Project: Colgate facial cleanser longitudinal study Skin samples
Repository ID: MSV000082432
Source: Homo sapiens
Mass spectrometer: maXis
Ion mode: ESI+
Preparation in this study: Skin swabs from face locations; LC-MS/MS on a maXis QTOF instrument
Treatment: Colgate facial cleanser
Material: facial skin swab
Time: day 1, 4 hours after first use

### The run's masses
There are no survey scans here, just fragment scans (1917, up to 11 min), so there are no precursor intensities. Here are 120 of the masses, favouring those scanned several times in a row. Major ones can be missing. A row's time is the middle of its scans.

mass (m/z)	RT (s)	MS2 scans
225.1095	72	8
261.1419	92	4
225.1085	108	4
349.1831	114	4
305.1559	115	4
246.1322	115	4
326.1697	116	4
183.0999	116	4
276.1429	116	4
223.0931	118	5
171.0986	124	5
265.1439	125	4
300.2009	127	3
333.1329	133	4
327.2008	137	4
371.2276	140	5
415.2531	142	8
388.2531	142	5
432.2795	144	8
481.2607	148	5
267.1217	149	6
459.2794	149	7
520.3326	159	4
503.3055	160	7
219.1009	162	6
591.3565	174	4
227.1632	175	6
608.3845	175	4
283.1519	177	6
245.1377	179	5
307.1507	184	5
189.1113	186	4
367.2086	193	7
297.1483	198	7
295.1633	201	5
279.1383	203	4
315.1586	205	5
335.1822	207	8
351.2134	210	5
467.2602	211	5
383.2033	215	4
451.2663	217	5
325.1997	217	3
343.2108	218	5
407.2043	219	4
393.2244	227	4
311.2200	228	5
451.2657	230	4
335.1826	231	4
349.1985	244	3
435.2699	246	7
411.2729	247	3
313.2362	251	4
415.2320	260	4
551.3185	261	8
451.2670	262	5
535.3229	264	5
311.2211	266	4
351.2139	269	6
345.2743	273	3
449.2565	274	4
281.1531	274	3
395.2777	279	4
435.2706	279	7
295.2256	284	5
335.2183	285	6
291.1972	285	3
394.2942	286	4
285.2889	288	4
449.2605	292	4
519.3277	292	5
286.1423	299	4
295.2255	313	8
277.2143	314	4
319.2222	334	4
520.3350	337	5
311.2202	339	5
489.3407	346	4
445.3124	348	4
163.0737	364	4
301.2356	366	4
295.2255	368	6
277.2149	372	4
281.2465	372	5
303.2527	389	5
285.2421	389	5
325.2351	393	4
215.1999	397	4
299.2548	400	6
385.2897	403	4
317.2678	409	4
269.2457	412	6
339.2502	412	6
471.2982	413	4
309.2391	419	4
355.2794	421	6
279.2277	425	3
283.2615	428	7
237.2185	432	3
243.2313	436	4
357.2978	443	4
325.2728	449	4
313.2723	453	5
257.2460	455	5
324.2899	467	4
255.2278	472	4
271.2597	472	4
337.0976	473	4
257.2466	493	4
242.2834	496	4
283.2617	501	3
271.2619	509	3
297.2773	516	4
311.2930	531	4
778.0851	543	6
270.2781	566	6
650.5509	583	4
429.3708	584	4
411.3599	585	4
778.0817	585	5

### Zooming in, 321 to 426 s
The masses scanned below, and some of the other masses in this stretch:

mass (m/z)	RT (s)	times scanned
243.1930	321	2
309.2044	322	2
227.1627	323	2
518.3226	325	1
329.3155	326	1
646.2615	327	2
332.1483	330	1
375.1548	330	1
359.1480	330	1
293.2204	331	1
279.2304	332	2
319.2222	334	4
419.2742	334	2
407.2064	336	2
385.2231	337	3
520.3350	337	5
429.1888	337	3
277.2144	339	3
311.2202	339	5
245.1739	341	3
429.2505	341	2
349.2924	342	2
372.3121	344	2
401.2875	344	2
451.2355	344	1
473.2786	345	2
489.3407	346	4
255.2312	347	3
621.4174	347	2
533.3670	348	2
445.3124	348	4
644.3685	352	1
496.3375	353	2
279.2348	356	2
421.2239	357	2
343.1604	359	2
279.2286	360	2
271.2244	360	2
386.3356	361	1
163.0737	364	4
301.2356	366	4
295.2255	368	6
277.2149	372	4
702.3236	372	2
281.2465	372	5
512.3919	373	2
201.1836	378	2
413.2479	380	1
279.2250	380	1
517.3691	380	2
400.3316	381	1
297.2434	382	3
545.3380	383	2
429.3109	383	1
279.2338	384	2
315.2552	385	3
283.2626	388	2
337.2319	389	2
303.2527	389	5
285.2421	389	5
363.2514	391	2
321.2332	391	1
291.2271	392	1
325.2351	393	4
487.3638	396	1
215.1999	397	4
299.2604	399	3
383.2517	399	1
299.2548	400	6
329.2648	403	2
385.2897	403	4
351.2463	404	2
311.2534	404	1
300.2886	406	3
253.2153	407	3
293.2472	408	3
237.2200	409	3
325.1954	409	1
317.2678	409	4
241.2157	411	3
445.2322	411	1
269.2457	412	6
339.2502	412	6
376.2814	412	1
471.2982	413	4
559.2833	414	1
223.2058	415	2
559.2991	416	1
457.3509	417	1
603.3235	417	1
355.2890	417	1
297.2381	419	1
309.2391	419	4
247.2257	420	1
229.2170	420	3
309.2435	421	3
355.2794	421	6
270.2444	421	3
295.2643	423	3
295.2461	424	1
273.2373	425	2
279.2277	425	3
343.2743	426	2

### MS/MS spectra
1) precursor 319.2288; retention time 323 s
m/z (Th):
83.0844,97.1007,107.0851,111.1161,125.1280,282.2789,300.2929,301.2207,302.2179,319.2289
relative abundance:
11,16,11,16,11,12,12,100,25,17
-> Tentative composition C20H31O3+. A better scan would help confirm this.

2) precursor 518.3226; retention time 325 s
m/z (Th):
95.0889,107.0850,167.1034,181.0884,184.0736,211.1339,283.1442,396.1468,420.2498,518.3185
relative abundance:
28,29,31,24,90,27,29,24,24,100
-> Tentative composition C26H49NO7P+. A better scan would help confirm this. Confidence 0.72.
Annotated peaks:
107.0850 C8H11+
184.0736 C5H15NO4P+
211.1339 C12H19O3+
283.1442 C15H24O3P+
420.2498 C20H39NO6P+ loss of C6H10O
518.3185 C26H49NO7P+ precursor

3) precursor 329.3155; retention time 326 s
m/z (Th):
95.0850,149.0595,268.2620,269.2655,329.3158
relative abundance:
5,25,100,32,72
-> Likely formula C19H40N2O2 ([M+H]+, ion C19H41N2O2+). A better scan would help confirm this. Confidence 0.90.
Structure candidates for C19H40N2O2 [M+H]+, most likely first:
N,N-dimethyl-3-(tetradecanoylamino)propan-1-amine oxide, CCCCCCCCCCCCCC(=O)NCCC[N+](C)(C)[O-], p=0.42
other, p=0.58
Annotated peaks:
95.0850 C7H11+
268.2620 C17H34NO+ loss of C2H7NO
329.3158 C19H41N2O2+ precursor

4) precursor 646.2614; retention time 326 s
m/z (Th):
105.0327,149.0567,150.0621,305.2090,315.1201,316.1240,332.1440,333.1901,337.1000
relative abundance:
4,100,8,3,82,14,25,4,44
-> Tentative composition C36H40NO10+. Another ion of the same compound would help confirm this. Confidence 0.53.
Annotated peaks:
315.1201 C18H19O5+
332.1440 C25H18N+

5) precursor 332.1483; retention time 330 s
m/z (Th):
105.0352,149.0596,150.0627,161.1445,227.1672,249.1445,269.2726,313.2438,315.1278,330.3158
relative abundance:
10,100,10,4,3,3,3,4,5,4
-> Likely formula C18H18O5 ([M+NH4]+, ion C18H22NO5+). A better scan would help confirm this. Confidence 0.71.
Structure candidates for C18H18O5 [M+NH4]+, most likely first:
Diethylene glycol dibenzoate, O=C(OCCOCCOC(=O)c1ccccc1)c1ccccc1, p=0.32
other, p=0.68
Annotated peaks:
149.0596 C9H9O2+

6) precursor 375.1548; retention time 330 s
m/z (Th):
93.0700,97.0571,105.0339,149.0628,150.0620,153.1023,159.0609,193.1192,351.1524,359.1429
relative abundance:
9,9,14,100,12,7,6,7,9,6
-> Tentative composition C19H23N2O6+. A better scan would help confirm this. Some main peaks are unassigned, so the spectrum may be mixed.

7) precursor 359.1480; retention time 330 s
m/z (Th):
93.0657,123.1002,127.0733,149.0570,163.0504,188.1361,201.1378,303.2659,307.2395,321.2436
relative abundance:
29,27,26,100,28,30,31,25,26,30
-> Tentative composition C20H23O6+. A better scan would help confirm this. Some main peaks are unassigned, so the spectrum may be mixed.

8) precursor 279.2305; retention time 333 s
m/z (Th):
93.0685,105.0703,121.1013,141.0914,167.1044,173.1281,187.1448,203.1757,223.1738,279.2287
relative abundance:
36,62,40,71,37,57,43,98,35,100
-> Fragments with one fitting formula: 121.1013 C9H13+, 105.0703 C8H9+.

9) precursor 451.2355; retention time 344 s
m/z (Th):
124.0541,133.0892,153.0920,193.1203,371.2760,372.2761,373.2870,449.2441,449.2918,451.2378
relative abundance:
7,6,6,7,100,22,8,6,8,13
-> Likely formula C19H40O8S ([M+Na]+, ion C19H40NaO8S+). Confidence 0.79. Class: Organic sulfuric acids and derivatives. Another ion of the same compound would help confirm this.
Annotated peaks:
153.0920 C9H13O2+
371.2760 C19H40NaO5+ loss of SO3
451.2378 C19H40NaO8S+ precursor

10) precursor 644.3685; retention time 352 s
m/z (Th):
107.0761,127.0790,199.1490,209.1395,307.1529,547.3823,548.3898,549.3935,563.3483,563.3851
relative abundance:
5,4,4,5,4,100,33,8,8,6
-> Formula candidates: C29H60NO10P2+, score 0.21.

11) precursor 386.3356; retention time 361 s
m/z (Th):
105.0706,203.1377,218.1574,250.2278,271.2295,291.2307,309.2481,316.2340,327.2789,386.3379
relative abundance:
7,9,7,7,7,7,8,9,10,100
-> Fragments with one fitting formula: 105.0706 C8H9+.

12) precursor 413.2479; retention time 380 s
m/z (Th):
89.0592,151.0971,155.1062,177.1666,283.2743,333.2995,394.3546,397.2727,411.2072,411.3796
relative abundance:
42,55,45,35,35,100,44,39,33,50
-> Fragments with one fitting formula: 89.0592 C4H9O2+.

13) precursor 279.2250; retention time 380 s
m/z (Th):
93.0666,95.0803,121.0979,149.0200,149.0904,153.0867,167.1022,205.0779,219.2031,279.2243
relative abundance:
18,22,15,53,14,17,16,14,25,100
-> Neutral losses: C2H4O2 to 219.2031.

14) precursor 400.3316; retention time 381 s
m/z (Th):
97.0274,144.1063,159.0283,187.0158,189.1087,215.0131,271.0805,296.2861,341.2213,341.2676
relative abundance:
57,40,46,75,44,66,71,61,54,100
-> Unknown.

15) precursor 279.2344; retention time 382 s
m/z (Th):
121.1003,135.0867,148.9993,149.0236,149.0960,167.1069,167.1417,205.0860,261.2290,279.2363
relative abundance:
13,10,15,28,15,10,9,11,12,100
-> Unknown.

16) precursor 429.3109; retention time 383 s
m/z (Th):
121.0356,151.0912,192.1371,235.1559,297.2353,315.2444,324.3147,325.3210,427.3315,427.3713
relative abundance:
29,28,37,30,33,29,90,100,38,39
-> Not annotated.

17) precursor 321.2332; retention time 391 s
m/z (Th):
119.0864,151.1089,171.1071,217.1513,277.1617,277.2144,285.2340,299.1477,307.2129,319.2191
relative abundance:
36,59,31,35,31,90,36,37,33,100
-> Fragments with one fitting formula: 119.0864 C9H11+.

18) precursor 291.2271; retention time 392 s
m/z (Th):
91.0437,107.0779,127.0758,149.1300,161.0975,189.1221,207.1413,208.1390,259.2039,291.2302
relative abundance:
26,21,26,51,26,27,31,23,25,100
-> Unknown.

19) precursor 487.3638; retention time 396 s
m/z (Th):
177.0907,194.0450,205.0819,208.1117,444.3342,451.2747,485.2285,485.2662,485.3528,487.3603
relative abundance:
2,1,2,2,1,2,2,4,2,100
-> No confident match or formula.

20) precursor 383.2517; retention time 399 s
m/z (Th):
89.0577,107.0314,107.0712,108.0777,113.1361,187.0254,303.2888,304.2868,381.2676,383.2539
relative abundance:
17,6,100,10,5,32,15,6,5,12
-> Not annotated.

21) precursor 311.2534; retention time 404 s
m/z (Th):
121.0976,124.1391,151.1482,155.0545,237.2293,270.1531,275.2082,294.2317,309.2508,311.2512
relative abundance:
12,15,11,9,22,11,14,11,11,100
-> Fragments with one fitting formula: 151.1482 C11H19+.

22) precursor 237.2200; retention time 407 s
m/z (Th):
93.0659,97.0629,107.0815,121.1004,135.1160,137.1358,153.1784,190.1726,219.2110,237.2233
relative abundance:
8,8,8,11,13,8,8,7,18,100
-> Formula candidates: C16H29O+, score 0.88. Under C16H29O+: assigned ions: 219.2110 C16H27+, 135.1160 C10H15+, 121.1004 C9H13+.

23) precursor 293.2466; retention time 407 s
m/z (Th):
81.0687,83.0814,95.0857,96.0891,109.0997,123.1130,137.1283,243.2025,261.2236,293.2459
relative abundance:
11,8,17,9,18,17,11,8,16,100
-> Composition C19H33O2+; not identified further.

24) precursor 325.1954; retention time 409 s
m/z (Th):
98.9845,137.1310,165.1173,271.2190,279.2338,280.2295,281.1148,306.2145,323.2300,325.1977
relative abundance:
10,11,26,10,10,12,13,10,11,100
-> Tentative composition C16H30NaO5+. Another ion of the same compound would help confirm this.

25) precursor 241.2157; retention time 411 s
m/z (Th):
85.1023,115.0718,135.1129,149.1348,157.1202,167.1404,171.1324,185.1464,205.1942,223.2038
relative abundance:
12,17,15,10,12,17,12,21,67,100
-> Likely formula C15H28O2 ([M+H]+, ion C15H29O2+). Confidence 0.80.
Annotated peaks:
85.1023 C6H13+
205.1942 C15H25+ loss of 2 H2O
223.2038 C15H27O+ loss of H2O

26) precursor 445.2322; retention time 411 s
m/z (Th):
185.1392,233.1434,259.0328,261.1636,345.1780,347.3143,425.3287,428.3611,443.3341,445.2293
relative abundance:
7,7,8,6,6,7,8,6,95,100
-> Tentative composition C20H39NaO7P+. A better scan would help confirm this.

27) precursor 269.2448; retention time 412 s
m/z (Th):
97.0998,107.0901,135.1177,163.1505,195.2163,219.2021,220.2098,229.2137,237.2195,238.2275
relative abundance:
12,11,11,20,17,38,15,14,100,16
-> Neutral losses: CH4O to 237.2195. Fragments with one fitting formula: 97.0998 C7H13+.

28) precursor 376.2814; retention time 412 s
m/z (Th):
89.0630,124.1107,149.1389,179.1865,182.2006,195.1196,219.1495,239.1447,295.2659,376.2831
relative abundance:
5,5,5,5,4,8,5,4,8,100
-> Tentative composition C23H38NO3+. A better scan would help confirm this.

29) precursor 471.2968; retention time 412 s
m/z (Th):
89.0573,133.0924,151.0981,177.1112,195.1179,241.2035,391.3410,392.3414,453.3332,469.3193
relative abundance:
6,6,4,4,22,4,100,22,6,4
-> [M+H]+ of C22H46O8S; a weak lead is CCCCCCCCCCCCCCOCCOCCOCCOCCOS(=O)(=O)O or something close to it. Confidence 0.66. Class: Organic sulfuric acids and derivatives. A better scan would help confirm this.
Annotated peaks:
177.1112 C8H17O4+
195.1179 C15H15+
391.3410 C22H47O5+ loss of SO3

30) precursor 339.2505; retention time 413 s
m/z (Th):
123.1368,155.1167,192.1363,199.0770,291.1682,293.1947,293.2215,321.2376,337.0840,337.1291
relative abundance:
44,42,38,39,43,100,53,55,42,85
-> Tentative composition C20H35O4+. A better scan would help confirm this. Some main peaks are unassigned, so the spectrum may be mixed.

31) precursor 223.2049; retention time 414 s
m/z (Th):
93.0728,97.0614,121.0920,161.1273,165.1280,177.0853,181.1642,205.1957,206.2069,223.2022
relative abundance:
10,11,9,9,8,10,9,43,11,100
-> Elutes with scan 25, and together they fit one molecule, C15H28O2, as [M+H]+ there and [M+H-H2O]+ here. Without that clue: Neutral losses: H2O to 205.1957. Formula candidates: C15H27O+, score 0.88. Under C15H27O+: assigned product ions: 205.1957 C15H25+, 165.1280 C11H17O+.

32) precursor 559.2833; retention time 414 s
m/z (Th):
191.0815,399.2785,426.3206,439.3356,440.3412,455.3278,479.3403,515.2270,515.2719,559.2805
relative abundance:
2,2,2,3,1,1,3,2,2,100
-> Unassigned.

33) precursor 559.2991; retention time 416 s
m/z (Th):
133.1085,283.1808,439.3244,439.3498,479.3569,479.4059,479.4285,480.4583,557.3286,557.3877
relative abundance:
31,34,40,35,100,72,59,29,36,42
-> Unassigned.

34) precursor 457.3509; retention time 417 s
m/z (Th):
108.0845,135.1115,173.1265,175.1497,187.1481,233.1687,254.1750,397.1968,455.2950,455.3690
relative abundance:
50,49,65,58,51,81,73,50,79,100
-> Tentative composition C24H50NaO6+. Another ion of the same compound would help confirm this.

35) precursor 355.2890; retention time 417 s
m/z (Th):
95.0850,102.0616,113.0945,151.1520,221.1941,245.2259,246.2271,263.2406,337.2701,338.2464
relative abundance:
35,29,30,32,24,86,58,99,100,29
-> Fragments with one fitting formula: 95.0850 C7H11+.

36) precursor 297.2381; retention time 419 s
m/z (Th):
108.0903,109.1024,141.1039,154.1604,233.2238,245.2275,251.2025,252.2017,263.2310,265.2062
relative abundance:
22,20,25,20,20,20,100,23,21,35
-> Neutral losses: CH2O2 + H2O to 233.2238.

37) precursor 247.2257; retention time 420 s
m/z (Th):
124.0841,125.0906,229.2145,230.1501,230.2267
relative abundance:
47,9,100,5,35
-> Tentative composition C14H31O3+. Confidence 0.57.
Annotated peaks:
229.2145 C14H29O2+ loss of H2O

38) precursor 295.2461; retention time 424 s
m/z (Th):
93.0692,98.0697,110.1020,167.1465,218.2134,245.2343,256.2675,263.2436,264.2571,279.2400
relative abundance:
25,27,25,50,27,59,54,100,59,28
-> No annotation.

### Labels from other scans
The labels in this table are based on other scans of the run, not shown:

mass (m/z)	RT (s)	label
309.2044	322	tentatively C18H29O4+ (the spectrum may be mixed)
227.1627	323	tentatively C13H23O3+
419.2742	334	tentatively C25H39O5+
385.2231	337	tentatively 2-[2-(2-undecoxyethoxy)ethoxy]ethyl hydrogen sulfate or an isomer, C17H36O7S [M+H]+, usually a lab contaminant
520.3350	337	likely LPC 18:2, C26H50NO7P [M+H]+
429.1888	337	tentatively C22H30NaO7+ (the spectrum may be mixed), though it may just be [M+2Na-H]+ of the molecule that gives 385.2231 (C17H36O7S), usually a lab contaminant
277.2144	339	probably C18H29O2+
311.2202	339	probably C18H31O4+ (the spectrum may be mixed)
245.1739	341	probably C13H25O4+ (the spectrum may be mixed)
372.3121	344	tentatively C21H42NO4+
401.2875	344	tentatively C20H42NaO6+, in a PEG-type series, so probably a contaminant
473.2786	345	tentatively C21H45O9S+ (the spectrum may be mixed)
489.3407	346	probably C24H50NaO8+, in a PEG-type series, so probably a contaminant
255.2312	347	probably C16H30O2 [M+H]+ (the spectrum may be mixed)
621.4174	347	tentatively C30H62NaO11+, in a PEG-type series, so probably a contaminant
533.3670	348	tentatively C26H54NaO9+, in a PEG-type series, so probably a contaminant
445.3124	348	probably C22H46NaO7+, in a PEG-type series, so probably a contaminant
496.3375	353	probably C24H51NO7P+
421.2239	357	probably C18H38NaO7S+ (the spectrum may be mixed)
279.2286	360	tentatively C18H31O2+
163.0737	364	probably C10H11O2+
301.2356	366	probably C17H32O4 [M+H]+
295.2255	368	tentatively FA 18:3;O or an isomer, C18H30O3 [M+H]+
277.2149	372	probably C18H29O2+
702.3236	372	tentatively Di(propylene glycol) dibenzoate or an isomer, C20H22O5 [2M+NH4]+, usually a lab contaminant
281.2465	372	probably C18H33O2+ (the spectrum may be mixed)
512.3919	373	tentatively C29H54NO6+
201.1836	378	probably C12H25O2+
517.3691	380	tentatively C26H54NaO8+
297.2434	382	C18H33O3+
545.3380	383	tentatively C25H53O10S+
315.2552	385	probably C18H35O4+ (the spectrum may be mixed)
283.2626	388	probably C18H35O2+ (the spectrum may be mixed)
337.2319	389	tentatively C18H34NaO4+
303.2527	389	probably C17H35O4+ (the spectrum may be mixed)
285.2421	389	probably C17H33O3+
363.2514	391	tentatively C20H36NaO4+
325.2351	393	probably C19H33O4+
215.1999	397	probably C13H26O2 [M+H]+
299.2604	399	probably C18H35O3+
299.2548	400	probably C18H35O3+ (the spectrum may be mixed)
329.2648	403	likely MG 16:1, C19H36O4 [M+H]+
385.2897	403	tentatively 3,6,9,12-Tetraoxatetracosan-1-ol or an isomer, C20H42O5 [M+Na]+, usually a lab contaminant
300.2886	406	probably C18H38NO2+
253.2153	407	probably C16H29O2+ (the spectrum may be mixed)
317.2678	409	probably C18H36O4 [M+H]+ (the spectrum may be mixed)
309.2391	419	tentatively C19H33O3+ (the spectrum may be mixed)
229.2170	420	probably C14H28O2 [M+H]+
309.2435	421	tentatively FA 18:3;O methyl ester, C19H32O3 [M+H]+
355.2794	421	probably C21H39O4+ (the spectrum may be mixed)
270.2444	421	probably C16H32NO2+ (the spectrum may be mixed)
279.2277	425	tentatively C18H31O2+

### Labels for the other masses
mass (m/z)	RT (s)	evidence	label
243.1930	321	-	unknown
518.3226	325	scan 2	tentatively C26H49NO7P+
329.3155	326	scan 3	probably C19H40N2O2 [M+H]+
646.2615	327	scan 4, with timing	probably [2M+NH4]+ of the molecule that gives 332.1483 (C18H18O5)
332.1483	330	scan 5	probably C18H18O5 [M+NH4]+
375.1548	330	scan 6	tentatively C19H23N2O6+ (the spectrum may be mixed)
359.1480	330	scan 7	tentatively C20H23O6+ (the spectrum may be mixed)
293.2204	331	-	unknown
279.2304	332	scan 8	unknown
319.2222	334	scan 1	tentatively C20H31O3+
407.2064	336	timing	probably [M+Na]+ of the molecule that gives 385.2231 (C17H36O7S), usually a lab contaminant
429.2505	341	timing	probably [M+H]+ of the molecule that gives 451.2355 (C19H40O8S)
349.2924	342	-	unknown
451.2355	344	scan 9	probably C19H40O8S [M+Na]+
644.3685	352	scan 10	unknown
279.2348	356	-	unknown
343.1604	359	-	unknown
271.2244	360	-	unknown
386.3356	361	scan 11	unknown
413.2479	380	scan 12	unknown
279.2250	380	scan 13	unknown
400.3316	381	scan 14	unknown
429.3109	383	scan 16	unknown
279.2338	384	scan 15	unknown
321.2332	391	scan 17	unknown
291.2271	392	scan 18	unknown
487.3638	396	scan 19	unknown
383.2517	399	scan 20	unknown
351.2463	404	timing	probably [M+Na]+ of the molecule that gives 329.2648 (likely MG 16:1)
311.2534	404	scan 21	unknown
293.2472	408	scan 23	probably C19H33O2+
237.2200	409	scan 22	unknown
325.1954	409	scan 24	tentatively C16H30NaO5+
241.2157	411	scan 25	probably C15H28O2 [M+H]+
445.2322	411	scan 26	tentatively C20H39NaO7P+
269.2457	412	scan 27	unknown
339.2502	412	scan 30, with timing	tentatively C20H35O4+ (the spectrum may be mixed), though it may just be [M+Na]+ of the molecule that gives 317.2678 (C18H36O4)
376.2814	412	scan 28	tentatively C23H38NO3+
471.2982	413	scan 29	tentatively CCCCCCCCCCCCCCOCCOCCOCCOCCOS(=O)(=O)O or an isomer, C22H46O8S [M+H]+, usually a lab contaminant
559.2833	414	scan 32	unknown
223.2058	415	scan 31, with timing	probably [M+H-H2O]+ of the molecule that gives 241.2157 (C15H28O2)
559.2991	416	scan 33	unknown
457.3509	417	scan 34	tentatively C24H50NaO6+
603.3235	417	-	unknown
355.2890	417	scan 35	unknown
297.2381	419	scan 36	unknown
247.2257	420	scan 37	tentatively C14H31O3+
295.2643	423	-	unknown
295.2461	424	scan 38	unknown
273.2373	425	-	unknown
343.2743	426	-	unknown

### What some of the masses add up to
- At 330 s, 2 masses probably come from one molecule, C18H18O5: 332.1483 [M+NH4]+ and 646.2615 [2M+NH4]+.
- At 337 s, 2 masses probably come from one molecule, tentatively 2-[2-(2-undecoxyethoxy)ethoxy]ethyl hydrogen sulfate or an isomer (C17H36O7S), usually a lab contaminant: 385.2231 [M+H]+ and 407.2064 [M+Na]+.
- At 344 s, 2 masses probably come from one molecule, C19H40O8S: 451.2355 [M+Na]+ and 429.2505 [M+H]+.
- At 403 s, 2 masses probably come from one molecule, likely MG 16:1 (C19H36O4): 329.2648 [M+H]+ and 351.2463 [M+Na]+.
- At 411 s, 2 masses probably come from one molecule, C15H28O2: 241.2157 [M+H]+ and 223.2058 [M+H-H2O]+.